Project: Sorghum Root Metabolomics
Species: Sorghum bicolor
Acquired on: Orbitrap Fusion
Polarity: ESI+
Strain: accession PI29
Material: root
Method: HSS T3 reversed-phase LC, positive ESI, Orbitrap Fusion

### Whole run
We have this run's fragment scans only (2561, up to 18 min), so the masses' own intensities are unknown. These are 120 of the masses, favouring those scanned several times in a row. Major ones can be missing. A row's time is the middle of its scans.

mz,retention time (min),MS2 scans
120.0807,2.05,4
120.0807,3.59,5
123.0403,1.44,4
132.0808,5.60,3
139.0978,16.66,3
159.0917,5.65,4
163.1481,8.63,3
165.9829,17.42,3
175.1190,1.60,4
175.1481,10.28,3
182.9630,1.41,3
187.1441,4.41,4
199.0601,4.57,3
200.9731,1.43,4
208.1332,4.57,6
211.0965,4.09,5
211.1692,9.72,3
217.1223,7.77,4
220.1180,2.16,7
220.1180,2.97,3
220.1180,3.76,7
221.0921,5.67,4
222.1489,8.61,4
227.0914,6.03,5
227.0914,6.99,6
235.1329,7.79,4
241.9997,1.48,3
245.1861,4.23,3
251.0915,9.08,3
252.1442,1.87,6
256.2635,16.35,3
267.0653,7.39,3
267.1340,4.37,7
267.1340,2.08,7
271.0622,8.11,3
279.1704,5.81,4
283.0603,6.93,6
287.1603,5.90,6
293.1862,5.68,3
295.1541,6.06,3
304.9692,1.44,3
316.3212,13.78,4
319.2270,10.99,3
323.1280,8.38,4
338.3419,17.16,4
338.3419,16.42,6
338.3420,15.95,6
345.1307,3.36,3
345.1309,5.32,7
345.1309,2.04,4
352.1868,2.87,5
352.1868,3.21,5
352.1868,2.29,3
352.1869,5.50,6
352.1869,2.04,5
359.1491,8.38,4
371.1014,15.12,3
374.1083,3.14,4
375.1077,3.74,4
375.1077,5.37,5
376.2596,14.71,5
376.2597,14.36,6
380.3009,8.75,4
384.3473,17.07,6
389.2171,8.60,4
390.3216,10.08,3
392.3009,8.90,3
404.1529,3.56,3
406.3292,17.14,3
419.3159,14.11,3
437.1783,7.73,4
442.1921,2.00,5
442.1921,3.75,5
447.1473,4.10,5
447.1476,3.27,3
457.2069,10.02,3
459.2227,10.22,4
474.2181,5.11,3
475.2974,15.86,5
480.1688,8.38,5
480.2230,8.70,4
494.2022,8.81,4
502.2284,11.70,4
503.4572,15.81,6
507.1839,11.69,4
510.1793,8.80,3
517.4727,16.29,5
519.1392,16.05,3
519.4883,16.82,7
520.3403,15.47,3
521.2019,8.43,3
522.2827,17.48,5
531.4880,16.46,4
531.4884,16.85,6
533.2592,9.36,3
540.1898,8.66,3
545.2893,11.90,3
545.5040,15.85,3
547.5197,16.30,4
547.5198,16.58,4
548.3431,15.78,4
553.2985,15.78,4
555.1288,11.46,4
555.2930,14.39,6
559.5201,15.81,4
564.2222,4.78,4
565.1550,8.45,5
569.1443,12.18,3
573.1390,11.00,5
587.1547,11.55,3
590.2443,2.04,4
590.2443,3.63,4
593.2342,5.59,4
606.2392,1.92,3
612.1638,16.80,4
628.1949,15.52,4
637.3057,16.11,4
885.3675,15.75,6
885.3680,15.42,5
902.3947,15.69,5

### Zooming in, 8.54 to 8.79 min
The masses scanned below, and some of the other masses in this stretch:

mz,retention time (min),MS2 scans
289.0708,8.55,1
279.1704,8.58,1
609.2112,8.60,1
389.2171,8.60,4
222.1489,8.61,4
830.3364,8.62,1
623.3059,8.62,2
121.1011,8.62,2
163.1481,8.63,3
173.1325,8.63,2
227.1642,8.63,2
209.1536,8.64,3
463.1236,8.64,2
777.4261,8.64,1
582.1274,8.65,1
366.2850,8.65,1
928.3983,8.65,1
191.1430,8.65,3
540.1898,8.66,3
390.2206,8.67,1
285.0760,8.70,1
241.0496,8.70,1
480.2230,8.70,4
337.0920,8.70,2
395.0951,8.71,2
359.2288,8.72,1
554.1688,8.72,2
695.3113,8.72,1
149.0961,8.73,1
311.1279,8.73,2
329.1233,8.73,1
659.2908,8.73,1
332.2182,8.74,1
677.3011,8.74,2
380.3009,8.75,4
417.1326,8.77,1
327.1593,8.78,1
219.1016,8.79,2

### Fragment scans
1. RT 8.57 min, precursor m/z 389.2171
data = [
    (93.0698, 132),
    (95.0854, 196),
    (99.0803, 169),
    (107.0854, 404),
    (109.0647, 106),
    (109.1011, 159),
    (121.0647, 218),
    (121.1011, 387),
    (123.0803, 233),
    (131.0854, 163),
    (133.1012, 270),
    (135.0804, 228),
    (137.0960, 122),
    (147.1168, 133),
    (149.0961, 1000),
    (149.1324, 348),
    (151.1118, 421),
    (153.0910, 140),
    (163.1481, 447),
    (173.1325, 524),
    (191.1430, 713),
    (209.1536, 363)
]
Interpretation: Likely formula C19H32O8 ([M+H]+, ion C19H33O8+). Class: Fatty Acyls.
Peaks:
  209.1536 C13H21O2+
  191.1430 C13H19O+
  173.1325 C13H17+
  163.1481 C12H19+
  153.0910 C9H13O2+
  151.1118 C10H15O+
  149.1324 C11H17+
  149.0961 C10H13O+
  147.1168 C11H15+
  137.0960 C9H13O+
  135.0804 C9H11O+
  133.1012 C10H13+
  131.0854 C10H11+
  123.0803 C8H11O+
  121.1011 C9H13+
  121.0647 C8H9O+
  109.1011 C8H13+
  109.0647 C7H9O+
  107.0854 C8H11+
  99.0803 C6H11O+
  95.0854 C7H11+
  93.0698 C7H9+

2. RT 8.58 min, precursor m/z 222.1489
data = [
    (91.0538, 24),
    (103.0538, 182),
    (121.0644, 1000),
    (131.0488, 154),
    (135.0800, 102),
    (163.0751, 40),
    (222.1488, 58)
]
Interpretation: [M]+ of C13H20NO2, probably [(2S)-1-methoxy-1-oxo-3-phenylpropan-2-yl]-trimethylazanium, COC(=O)C(Cc1ccccc1)[N+](C)(C)C.
Chance of each structure for C13H20NO2 [M]+:
  [(2S)-1-methoxy-1-oxo-3-phenylpropan-2-yl]-trimethylazanium, COC(=O)C(Cc1ccccc1)[N+](C)(C)C: 0.72
  other: 0.28
Peaks:
  222.1488 precursor
  163.0751 C10H11O2+ (C3H9N lost)
  135.0800 C9H11O+ (C4H9NO lost)
  121.0644 C8H9O+
  103.0538 C8H7+

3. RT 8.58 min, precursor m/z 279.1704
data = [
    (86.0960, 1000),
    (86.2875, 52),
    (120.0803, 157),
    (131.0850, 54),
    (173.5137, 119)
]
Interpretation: Likely formula C15H22N2O3 ([M+H]+, ion C15H23N2O3+).
Chance of each structure for C15H22N2O3 [M+H]+:
  tolycaine, CCN(CC)CC(=O)Nc1c(C)cccc1C(=O)OC: 0.41
  H-Leu-Phe-OH, CC(C)CC(N)C(=O)NC(Cc1ccccc1)C(=O)O: 0.15
  H-Ile-Phe, CCC(C)C(N)C(=O)NC(Cc1ccccc1)C(=O)O: 0.04
  other: 0.40
Peaks:
  131.0850 C10H11+
  120.0803 C8H10N+
  86.0960 C5H12N+

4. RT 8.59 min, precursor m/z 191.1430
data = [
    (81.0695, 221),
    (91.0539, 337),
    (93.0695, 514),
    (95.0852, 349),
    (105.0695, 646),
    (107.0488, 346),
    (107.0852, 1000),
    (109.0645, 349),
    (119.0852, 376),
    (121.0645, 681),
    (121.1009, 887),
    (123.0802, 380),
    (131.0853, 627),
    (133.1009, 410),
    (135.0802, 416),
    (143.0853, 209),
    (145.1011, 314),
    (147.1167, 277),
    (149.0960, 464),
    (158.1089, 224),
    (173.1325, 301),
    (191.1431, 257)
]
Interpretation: Ion formula C13H19O+; adduct and structure open.
Peaks:
  191.1431 precursor
  173.1325 C13H17+ (H2O lost)
  158.1089 C12H14+•
  149.0960 C10H13O+ (C3H6 lost)
  147.1167 C11H15+ (C2H4O lost)
  145.1011 C11H13+ (C2H6O lost)
  143.0853 C11H11+
  135.0802 C9H11O+ (C4H8 lost)
  133.1009 C10H13+ (C3H6O lost)
  131.0853 C10H11+ (C3H8O lost)
  123.0802 C8H11O+ (C5H8 lost)
  121.1009 C9H13+ (C4H6O lost)
  121.0645 C8H9O+ (C5H10 lost)
  119.0852 C9H11+ (C4H8O lost)
  109.0645 C7H9O+ (C6H10 lost)
  107.0852 C8H11+ (C5H8O lost)
  107.0488 C7H7O+ (C6H12 lost)
  105.0695 C8H9+ (C5H10O lost)
  95.0852 C7H11+ (C6H8O lost)
  93.0695 C7H9+ (C6H10O lost)
  91.0539 C7H7+
  81.0695 C6H9+

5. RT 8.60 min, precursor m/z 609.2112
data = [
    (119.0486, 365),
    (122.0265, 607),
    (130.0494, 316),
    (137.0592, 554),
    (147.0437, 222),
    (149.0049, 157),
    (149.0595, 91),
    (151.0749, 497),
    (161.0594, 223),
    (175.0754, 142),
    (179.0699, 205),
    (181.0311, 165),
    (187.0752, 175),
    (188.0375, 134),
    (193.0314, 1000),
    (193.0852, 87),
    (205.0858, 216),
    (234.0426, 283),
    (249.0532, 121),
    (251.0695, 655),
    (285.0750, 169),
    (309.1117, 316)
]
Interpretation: Tentative composition C28H37N2O11S+.
Peaks:
  309.1117 C19H17O4+
  234.0426 C8H12NO5S+
  205.0858 C12H13O3+
  193.0852 C11H13O3+
  193.0314 C10H9O2S+
  188.0375 C7H10NO3S+
  187.0752 C12H11O2+
  181.0311 C9H9O2S+
  179.0699 C10H11O3+
  175.0754 C11H11O2+
  161.0594 C10H9O2+
  151.0749 C9H11O2+
  149.0595 C9H9O2+
  149.0049 C8H5OS+
  147.0437 C9H7O2+
  137.0592 C8H9O2+
  130.0494 C5H8NO3+
  122.0265 C3H8NO2S+
  119.0486 C8H7O+

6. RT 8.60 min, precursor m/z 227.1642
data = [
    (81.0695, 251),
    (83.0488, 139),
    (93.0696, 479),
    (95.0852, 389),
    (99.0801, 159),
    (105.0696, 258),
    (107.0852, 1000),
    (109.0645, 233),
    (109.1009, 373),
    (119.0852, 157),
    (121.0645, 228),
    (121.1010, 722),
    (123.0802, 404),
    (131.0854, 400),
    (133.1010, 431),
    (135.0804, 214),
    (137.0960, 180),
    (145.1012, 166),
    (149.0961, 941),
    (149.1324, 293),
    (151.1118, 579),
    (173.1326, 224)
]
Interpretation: Likely formula C13H22O3 ([M+H]+, ion C13H23O3+).
Peaks:
  173.1326 C13H17+ (3 H2O lost)
  151.1118 C10H15O+ (C3H8O2 lost)
  149.1324 C11H17+ (C2H6O3 lost)
  149.0961 C10H13O+
  145.1012 C11H13+
  137.0960 C9H13O+ (C4H10O2 lost)
  133.1010 C10H13+
  131.0854 C10H11+
  123.0802 C8H11O+
  121.1010 C9H13+
  121.0645 C8H9O+
  119.0852 C9H11+
  109.1009 C8H13+
  109.0645 C7H9O+
  107.0852 C8H11+
  105.0696 C8H9+
  99.0801 C6H11O+
  95.0852 C7H11+
  93.0696 C7H9+
  83.0488 C5H7O+
  81.0695 C6H9+

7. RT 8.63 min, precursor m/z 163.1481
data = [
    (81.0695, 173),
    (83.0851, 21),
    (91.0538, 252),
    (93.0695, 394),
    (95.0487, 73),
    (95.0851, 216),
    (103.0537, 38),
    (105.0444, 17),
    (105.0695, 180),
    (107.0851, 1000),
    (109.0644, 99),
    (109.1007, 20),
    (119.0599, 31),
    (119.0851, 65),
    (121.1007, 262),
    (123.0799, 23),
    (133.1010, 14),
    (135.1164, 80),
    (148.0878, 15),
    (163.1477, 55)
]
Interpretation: Ion formula C12H19+; adduct and structure open.
Peaks:
  163.1477 precursor
  135.1164 C10H15+ (C2H4 lost)
  121.1007 C9H13+ (C3H6 lost)
  119.0851 C9H11+ (C3H8 lost)
  107.0851 C8H11+ (C4H8 lost)
  105.0695 C8H9+ (C4H10 lost)
  95.0851 C7H11+ (C5H8 lost)
  93.0695 C7H9+ (C5H10 lost)
  91.0538 C7H7+ (C5H12 lost)
  81.0695 C6H9+ (C6H10 lost)

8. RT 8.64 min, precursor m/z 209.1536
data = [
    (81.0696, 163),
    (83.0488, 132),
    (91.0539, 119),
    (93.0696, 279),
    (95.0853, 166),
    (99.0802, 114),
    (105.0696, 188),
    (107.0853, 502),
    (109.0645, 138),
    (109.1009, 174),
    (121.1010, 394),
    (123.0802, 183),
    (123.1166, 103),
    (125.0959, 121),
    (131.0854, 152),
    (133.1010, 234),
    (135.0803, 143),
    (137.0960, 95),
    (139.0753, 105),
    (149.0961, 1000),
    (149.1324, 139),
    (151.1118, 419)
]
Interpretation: Comes out with scan 6, and the two masses fit one molecule, C13H22O3, as [M+H]+ there and [M+H-H2O]+ here. So this ion is probably C13H21O2+.
Peaks:
  151.1118 C10H15O+ (C3H6O lost)
  149.1324 C11H17+ (C2H4O2 lost)
  149.0961 C10H13O+ (C3H8O lost)
  139.0753 C8H11O2+ (C5H10 lost)
  137.0960 C9H13O+ (C4H8O lost)
  135.0803 C9H11O+ (C4H10O lost)
  133.1010 C10H13+ (C3H8O2 lost)
  131.0854 C10H11+
  125.0959 C8H13O+ (C5H8O lost)
  123.1166 C9H15+ (C4H6O2 lost)
  123.0802 C8H11O+ (C5H10O lost)
  121.1010 C9H13+ (C4H8O2 lost)
  109.1009 C8H13+
  109.0645 C7H9O+
  107.0853 C8H11+
  105.0696 C8H9+
  99.0802 C6H11O+
  95.0853 C7H11+
  93.0696 C7H9+
  91.0539 C7H7+
  83.0488 C5H7O+
  81.0696 C6H9+

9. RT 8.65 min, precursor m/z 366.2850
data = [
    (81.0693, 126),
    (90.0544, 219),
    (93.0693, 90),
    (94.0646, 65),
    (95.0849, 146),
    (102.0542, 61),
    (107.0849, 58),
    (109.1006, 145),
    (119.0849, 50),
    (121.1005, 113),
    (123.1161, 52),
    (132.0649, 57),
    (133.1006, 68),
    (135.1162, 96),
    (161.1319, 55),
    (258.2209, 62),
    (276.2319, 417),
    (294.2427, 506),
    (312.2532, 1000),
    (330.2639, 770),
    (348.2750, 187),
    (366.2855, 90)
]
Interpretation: Likely formula C18H39NO6 ([M+H]+, ion C18H40NO6+).
Peaks:
  366.2855 precursor
  312.2532 C18H34NO3+ (3 H2O lost)
  294.2427 C18H32NO2+
  276.2319 C18H30NO+
  161.1319 C12H17+
  135.1162 C10H15+
  133.1006 C10H13+
  132.0649 C5H10NO3+
  123.1161 C9H15+
  121.1005 C9H13+
  119.0849 C9H11+
  109.1006 C8H13+
  107.0849 C8H11+
  102.0542 C4H8NO2+
  95.0849 C7H11+
  94.0646 C6H8N+
  93.0693 C7H9+
  90.0544 C3H8NO2+
  81.0693 C6H9+

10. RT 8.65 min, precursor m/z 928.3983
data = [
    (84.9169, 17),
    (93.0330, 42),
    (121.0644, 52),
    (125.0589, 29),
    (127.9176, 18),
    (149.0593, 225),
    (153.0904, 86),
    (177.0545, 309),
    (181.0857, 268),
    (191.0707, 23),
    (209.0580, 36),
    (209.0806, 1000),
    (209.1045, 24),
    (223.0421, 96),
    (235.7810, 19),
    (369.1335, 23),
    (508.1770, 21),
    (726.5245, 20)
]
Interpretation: Small ions: 153.0904 C9H13O2+, 121.0644 C8H9O+. No formula scored well. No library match.

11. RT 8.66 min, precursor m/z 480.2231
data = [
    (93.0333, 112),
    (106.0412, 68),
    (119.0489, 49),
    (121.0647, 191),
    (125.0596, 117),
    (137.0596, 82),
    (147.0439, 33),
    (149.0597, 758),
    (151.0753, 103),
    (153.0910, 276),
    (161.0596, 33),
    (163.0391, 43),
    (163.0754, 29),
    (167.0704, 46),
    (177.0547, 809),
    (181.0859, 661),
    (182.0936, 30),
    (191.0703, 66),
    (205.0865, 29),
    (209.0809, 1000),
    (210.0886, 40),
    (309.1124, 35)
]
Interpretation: Likely formula C24H30O9 ([M+NH4]+, ion C24H34NO9+).
Peaks:
  209.0809 C11H13O4+
  191.0703 C11H11O3+
  181.0859 C10H13O3+
  177.0547 C10H9O3+
  167.0704 C9H11O3+
  163.0391 C9H7O3+
  153.0910 C9H13O2+
  151.0753 C9H11O2+
  149.0597 C9H9O2+
  137.0596 C8H9O2+
  125.0596 C7H9O2+
  121.0647 C8H9O+
  119.0489 C8H7O+
  93.0333 C6H5O+

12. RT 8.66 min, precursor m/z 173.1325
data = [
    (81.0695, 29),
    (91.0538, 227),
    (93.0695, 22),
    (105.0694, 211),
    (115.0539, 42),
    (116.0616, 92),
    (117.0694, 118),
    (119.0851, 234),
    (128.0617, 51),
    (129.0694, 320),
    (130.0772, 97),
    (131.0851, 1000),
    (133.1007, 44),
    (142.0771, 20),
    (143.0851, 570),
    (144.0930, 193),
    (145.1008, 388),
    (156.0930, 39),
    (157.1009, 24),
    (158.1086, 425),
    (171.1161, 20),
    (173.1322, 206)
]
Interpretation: Ion formula C13H17+; adduct and structure open.
Peaks:
  173.1322 precursor
  158.1086 C12H14+•
  145.1008 C11H13+ (C2H4 lost)
  144.0930 C11H12+•
  143.0851 C11H11+ (C2H6 lost)
  133.1007 C10H13+ (C3H4 lost)
  131.0851 C10H11+ (C3H6 lost)
  129.0694 C10H9+ (C3H8 lost)
  119.0851 C9H11+ (C4H6 lost)
  117.0694 C9H9+ (C4H8 lost)
  115.0539 C9H7+ (C4H10 lost)
  105.0694 C8H9+ (C5H8 lost)
  91.0538 C7H7+ (C6H10 lost)

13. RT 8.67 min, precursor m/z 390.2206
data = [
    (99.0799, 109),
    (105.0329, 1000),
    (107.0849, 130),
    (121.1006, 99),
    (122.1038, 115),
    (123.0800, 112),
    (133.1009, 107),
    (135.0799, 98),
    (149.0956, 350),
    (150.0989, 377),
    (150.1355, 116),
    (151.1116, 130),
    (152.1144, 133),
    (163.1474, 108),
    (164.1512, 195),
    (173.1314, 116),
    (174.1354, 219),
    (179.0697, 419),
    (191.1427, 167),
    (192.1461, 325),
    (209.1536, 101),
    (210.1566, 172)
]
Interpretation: Likely formula C19H32O8 ([M+H]+, ion C19H33O8+). What was isolated is the M+1 isotope of that ion.

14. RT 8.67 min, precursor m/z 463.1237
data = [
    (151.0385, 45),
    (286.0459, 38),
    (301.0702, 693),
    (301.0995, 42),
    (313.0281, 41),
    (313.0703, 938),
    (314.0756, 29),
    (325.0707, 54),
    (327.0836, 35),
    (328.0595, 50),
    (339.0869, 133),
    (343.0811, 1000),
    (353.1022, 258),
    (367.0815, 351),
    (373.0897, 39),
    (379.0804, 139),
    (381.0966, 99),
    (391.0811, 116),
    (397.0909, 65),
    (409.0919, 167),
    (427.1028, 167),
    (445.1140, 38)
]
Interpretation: Ion formula C22H23O11+; adduct and structure open.

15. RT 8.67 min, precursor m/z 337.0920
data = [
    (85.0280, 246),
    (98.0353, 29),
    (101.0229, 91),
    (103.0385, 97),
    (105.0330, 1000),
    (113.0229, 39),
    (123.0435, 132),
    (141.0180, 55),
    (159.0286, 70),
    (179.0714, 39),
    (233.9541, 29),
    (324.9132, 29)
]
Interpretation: Tentative composition C16H17O8+.
Peaks:
  159.0286 C6H7O5+
  141.0180 C6H5O4+
  123.0435 C7H7O2+
  105.0330 C7H5O+
  103.0385 C4H7O3+
  101.0229 C4H5O3+
  85.0280 C4H5O2+

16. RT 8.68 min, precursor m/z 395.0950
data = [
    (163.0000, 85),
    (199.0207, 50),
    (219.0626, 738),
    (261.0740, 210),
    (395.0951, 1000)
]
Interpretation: O=C(OCC(O)COC1OC(C(=O)O)C(O)C(O)C1O)c1ccccc1 or a close isomer (C16H20O10, [M+Na]+). Class: Organooxygen compounds.
Peaks:
  395.0951 precursor
  261.0740 C14H13O5+
  219.0626 C10H12NaO4+
  199.0207 C6H8NaO6+
  163.0000 C6H4NaO4+

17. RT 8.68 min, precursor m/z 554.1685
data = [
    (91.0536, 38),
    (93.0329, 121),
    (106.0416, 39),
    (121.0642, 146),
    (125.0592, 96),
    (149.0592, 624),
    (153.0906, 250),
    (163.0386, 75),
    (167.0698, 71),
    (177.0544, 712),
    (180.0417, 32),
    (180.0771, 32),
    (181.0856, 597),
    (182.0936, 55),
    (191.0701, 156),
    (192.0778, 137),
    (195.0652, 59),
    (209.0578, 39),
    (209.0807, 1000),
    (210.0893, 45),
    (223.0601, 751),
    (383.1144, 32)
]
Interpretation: Small ions: 167.0698 C9H11O3+, 153.0906 C9H13O2+, 125.0592 C7H9O2+, 121.0642 C8H9O+, 93.0329 C6H5O+. No formula scored well. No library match.

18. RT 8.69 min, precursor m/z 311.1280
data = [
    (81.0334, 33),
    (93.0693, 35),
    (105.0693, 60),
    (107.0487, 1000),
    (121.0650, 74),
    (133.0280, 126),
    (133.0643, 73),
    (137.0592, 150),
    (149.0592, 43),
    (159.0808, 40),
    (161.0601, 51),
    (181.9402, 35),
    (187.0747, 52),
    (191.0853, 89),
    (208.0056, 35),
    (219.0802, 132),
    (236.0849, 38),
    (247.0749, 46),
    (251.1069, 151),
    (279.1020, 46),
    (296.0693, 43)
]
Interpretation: Likely formula C19H18O4 ([M+H]+, ion C19H19O4+).
Peaks:
  247.0749 C17H11O2+
  219.0802 C16H11O+ (C3H8O3 lost)
  191.0853 C15H11+
  187.0747 C12H11O2+
  161.0601 C10H9O2+
  149.0592 C9H9O2+
  137.0592 C8H9O2+
  133.0643 C9H9O+
  133.0280 C8H5O2+
  121.0650 C8H9O+
  107.0487 C7H7O+
  105.0693 C8H9+

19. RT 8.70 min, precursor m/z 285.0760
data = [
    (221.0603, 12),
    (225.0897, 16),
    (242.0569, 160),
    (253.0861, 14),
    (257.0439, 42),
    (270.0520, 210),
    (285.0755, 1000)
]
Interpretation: Tentatively Acacetin, COc1ccc(-c2cc(=O)c3c(O)cc(O)cc3o2)cc1 or a related isomer (C16H12O5, [M+H]+).
Chance of each structure for C16H12O5 [M+H]+:
  Acacetin, COc1ccc(-c2cc(=O)c3c(O)cc(O)cc3o2)cc1: 0.20
  Genkwanin, COc1cc(O)c2c(=O)cc(-c3ccc(O)cc3)oc2c1: 0.08
  other: 0.72
Peaks:
  285.0755 precursor
  270.0520 C15H10O5+•
  257.0439 C14H9O5+ (C2H4 lost)
  242.0569 C14H10O4+•

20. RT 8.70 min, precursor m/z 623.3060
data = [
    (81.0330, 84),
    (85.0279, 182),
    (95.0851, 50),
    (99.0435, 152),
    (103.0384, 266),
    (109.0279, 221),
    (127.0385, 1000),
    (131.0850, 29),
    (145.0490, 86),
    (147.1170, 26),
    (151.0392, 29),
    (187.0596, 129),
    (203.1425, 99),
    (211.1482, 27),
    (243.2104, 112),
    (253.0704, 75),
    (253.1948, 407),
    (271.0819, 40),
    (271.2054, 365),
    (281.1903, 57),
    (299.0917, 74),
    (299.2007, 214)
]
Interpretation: Ion formula C32H47O12+; adduct and structure open.
Peaks:
  271.2054 C19H27O+
  253.1948 C19H25+
  253.0704 C12H13O6+
  243.2104 C18H27+
  203.1425 C14H19O+
  187.0596 C8H11O5+
  145.0490 C6H9O4+
  127.0385 C6H7O3+
  109.0279 C6H5O2+
  103.0384 C4H7O3+
  99.0435 C5H7O2+
  95.0851 C7H11+
  85.0279 C4H5O2+
  81.0330 C5H5O+

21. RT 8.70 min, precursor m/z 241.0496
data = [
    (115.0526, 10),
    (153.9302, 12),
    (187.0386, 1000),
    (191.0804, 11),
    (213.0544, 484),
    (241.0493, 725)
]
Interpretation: Likely formula C14H8O4 ([M+H]+, ion C14H9O4+).
Chance of each structure for C14H8O4 [M+H]+:
  5,8-dihydroxyanthracene-1,4-dione, O=C1C=CC(=O)c2cc3c(O)ccc(O)c3cc21: 0.28
  other: 0.72
Peaks:
  241.0493 precursor
  213.0544 C13H9O3+ (CO lost)
  187.0386 C11H7O3+ (C3H2O lost)

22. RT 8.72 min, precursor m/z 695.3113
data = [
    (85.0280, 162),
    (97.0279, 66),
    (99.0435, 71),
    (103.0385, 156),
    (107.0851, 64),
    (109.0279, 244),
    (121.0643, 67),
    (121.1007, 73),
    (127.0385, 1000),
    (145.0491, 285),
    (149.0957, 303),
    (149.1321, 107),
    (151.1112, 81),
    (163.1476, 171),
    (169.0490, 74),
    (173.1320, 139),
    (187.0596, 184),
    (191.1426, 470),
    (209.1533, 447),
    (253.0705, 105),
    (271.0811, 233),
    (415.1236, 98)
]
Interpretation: Likely formula C31H50O17 ([M+H]+, ion C31H51O17+). Class: Saccharolipids.
Peaks:
  271.0811 C12H15O7+
  253.0705 C12H13O6+
  209.1533 C13H21O2+
  191.1426 C13H19O+
  187.0596 C8H11O5+
  173.1320 C13H17+
  169.0490 C8H9O4+
  163.1476 C12H19+
  151.1112 C10H15O+
  149.1321 C11H17+
  149.0957 C10H13O+
  145.0491 C6H9O4+
  127.0385 C6H7O3+
  121.1007 C9H13+
  121.0643 C8H9O+
  109.0279 C6H5O2+
  107.0851 C8H11+
  103.0385 C4H7O3+
  99.0435 C5H7O2+
  97.0279 C5H5O2+
  85.0280 C4H5O2+

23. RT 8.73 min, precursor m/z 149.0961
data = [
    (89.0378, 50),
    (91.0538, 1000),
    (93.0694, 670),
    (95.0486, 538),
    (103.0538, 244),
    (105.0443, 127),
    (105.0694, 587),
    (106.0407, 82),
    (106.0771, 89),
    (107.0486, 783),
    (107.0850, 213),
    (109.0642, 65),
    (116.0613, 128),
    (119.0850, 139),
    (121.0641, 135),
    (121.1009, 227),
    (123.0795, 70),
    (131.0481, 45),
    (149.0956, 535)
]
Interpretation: Ion formula C10H13O+; adduct and structure open.
Peaks:
  149.0956 precursor
  123.0795 C8H11O+ (C2H2 lost)
  121.1009 C9H13+ (CO lost)
  121.0641 C8H9O+ (C2H4 lost)
  119.0850 C9H11+ (CH2O lost)
  116.0613 C9H8+•
  109.0642 C7H9O+ (C3H4 lost)
  107.0850 C8H11+ (C2H2O lost)
  107.0486 C7H7O+ (C3H6 lost)
  105.0694 C8H9+ (C2H4O lost)
  103.0538 C8H7+ (C2H6O lost)
  95.0486 C6H7O+ (C4H6 lost)
  93.0694 C7H9+ (C3H4O lost)
  91.0538 C7H7+ (C3H6O lost)
  89.0378 C7H5+ (C3H8O lost)

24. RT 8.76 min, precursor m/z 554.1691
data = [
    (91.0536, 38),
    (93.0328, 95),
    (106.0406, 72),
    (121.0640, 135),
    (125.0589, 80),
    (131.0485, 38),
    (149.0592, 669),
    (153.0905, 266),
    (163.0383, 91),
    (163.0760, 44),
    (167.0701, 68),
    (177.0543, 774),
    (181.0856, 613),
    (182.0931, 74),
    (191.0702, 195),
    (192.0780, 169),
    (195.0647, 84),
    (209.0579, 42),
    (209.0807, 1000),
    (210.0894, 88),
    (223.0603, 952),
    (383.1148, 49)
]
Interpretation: Small ions: 167.0701 C9H11O3+, 153.0905 C9H13O2+, 125.0589 C7H9O2+, 121.0640 C8H9O+, 93.0328 C6H5O+. No formula scored well. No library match.

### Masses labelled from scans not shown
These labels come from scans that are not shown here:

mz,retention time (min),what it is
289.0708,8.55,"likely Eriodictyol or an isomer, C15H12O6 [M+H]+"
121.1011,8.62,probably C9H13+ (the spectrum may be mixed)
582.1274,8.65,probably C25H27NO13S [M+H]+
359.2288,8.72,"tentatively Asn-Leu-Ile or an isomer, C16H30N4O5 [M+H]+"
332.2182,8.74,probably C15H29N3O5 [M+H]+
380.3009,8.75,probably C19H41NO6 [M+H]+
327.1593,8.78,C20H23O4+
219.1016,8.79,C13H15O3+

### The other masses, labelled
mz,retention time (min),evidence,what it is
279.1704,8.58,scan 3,probably C15H22N2O3 [M+H]+
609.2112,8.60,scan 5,tentatively C28H37N2O11S+
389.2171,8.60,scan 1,probably C19H32O8 [M+H]+
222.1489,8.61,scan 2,"likely [(2S)-1-methoxy-1-oxo-3-phenylpropan-2-yl]-trimethylazanium, C13H20NO2 [M]+"
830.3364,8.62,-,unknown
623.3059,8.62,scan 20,C32H47O12+
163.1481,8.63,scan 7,C12H19+
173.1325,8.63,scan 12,C13H17+
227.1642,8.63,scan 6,probably C13H22O3 [M+H]+
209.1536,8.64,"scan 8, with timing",probably [M+H-H2O]+ of the molecule that gives 227.1642 (C13H22O3)
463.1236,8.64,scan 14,probably C22H23O11+
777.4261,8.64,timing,probably [2M+H]+ of the molecule that gives 389.2171 (C19H32O8)
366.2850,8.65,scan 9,probably C18H39NO6 [M+H]+
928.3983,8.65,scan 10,unknown
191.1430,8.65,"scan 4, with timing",probably [M+H-2H2O]+ of the molecule that gives 227.1642 (C13H22O3)
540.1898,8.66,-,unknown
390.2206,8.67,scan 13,perhaps an isotope peak of C19H33O8+
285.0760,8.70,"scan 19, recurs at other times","tentatively Acacetin or an isomer, C16H12O5 [M+H]+ (perhaps background, or a peak's tail)"
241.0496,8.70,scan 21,probably C14H8O4 [M+H]+
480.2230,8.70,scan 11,probably C24H30O9 [M+NH4]+
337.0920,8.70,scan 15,tentatively C16H17O8+
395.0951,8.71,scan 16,"O=C(OCC(O)COC1OC(C(=O)O)C(O)C(O)C1O)c1ccccc1 or an isomer, C16H20O10 [M+Na]+"
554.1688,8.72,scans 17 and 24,unknown
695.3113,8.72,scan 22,probably C31H50O17 [M+H]+
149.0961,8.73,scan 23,C10H13O+
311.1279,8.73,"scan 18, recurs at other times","probably C19H18O4 [M+H]+ (perhaps background, or a peak's tail)"
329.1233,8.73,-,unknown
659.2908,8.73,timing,probably [M+H-2H2O]+ of the molecule that gives 695.3113 (C31H50O17)
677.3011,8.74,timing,probably [M+H-H2O]+ of the molecule that gives 695.3113 (C31H50O17)
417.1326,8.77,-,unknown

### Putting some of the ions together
- At 8.60 min, 2 masses probably come from one molecule, C19H32O8: 389.2171 [M+H]+ and 777.4261 [2M+H]+.
- At 8.63 min, 3 masses probably come from one molecule, C13H22O3: 227.1642 [M+H]+, 209.1536 [M+H-H2O]+ and 191.1430 [M+H-2H2O]+.
- At 8.72 min, 3 masses probably come from one molecule, C31H50O17: 695.3113 [M+H]+, 677.3011 [M+H-H2O]+ and 659.2908 [M+H-2H2O]+.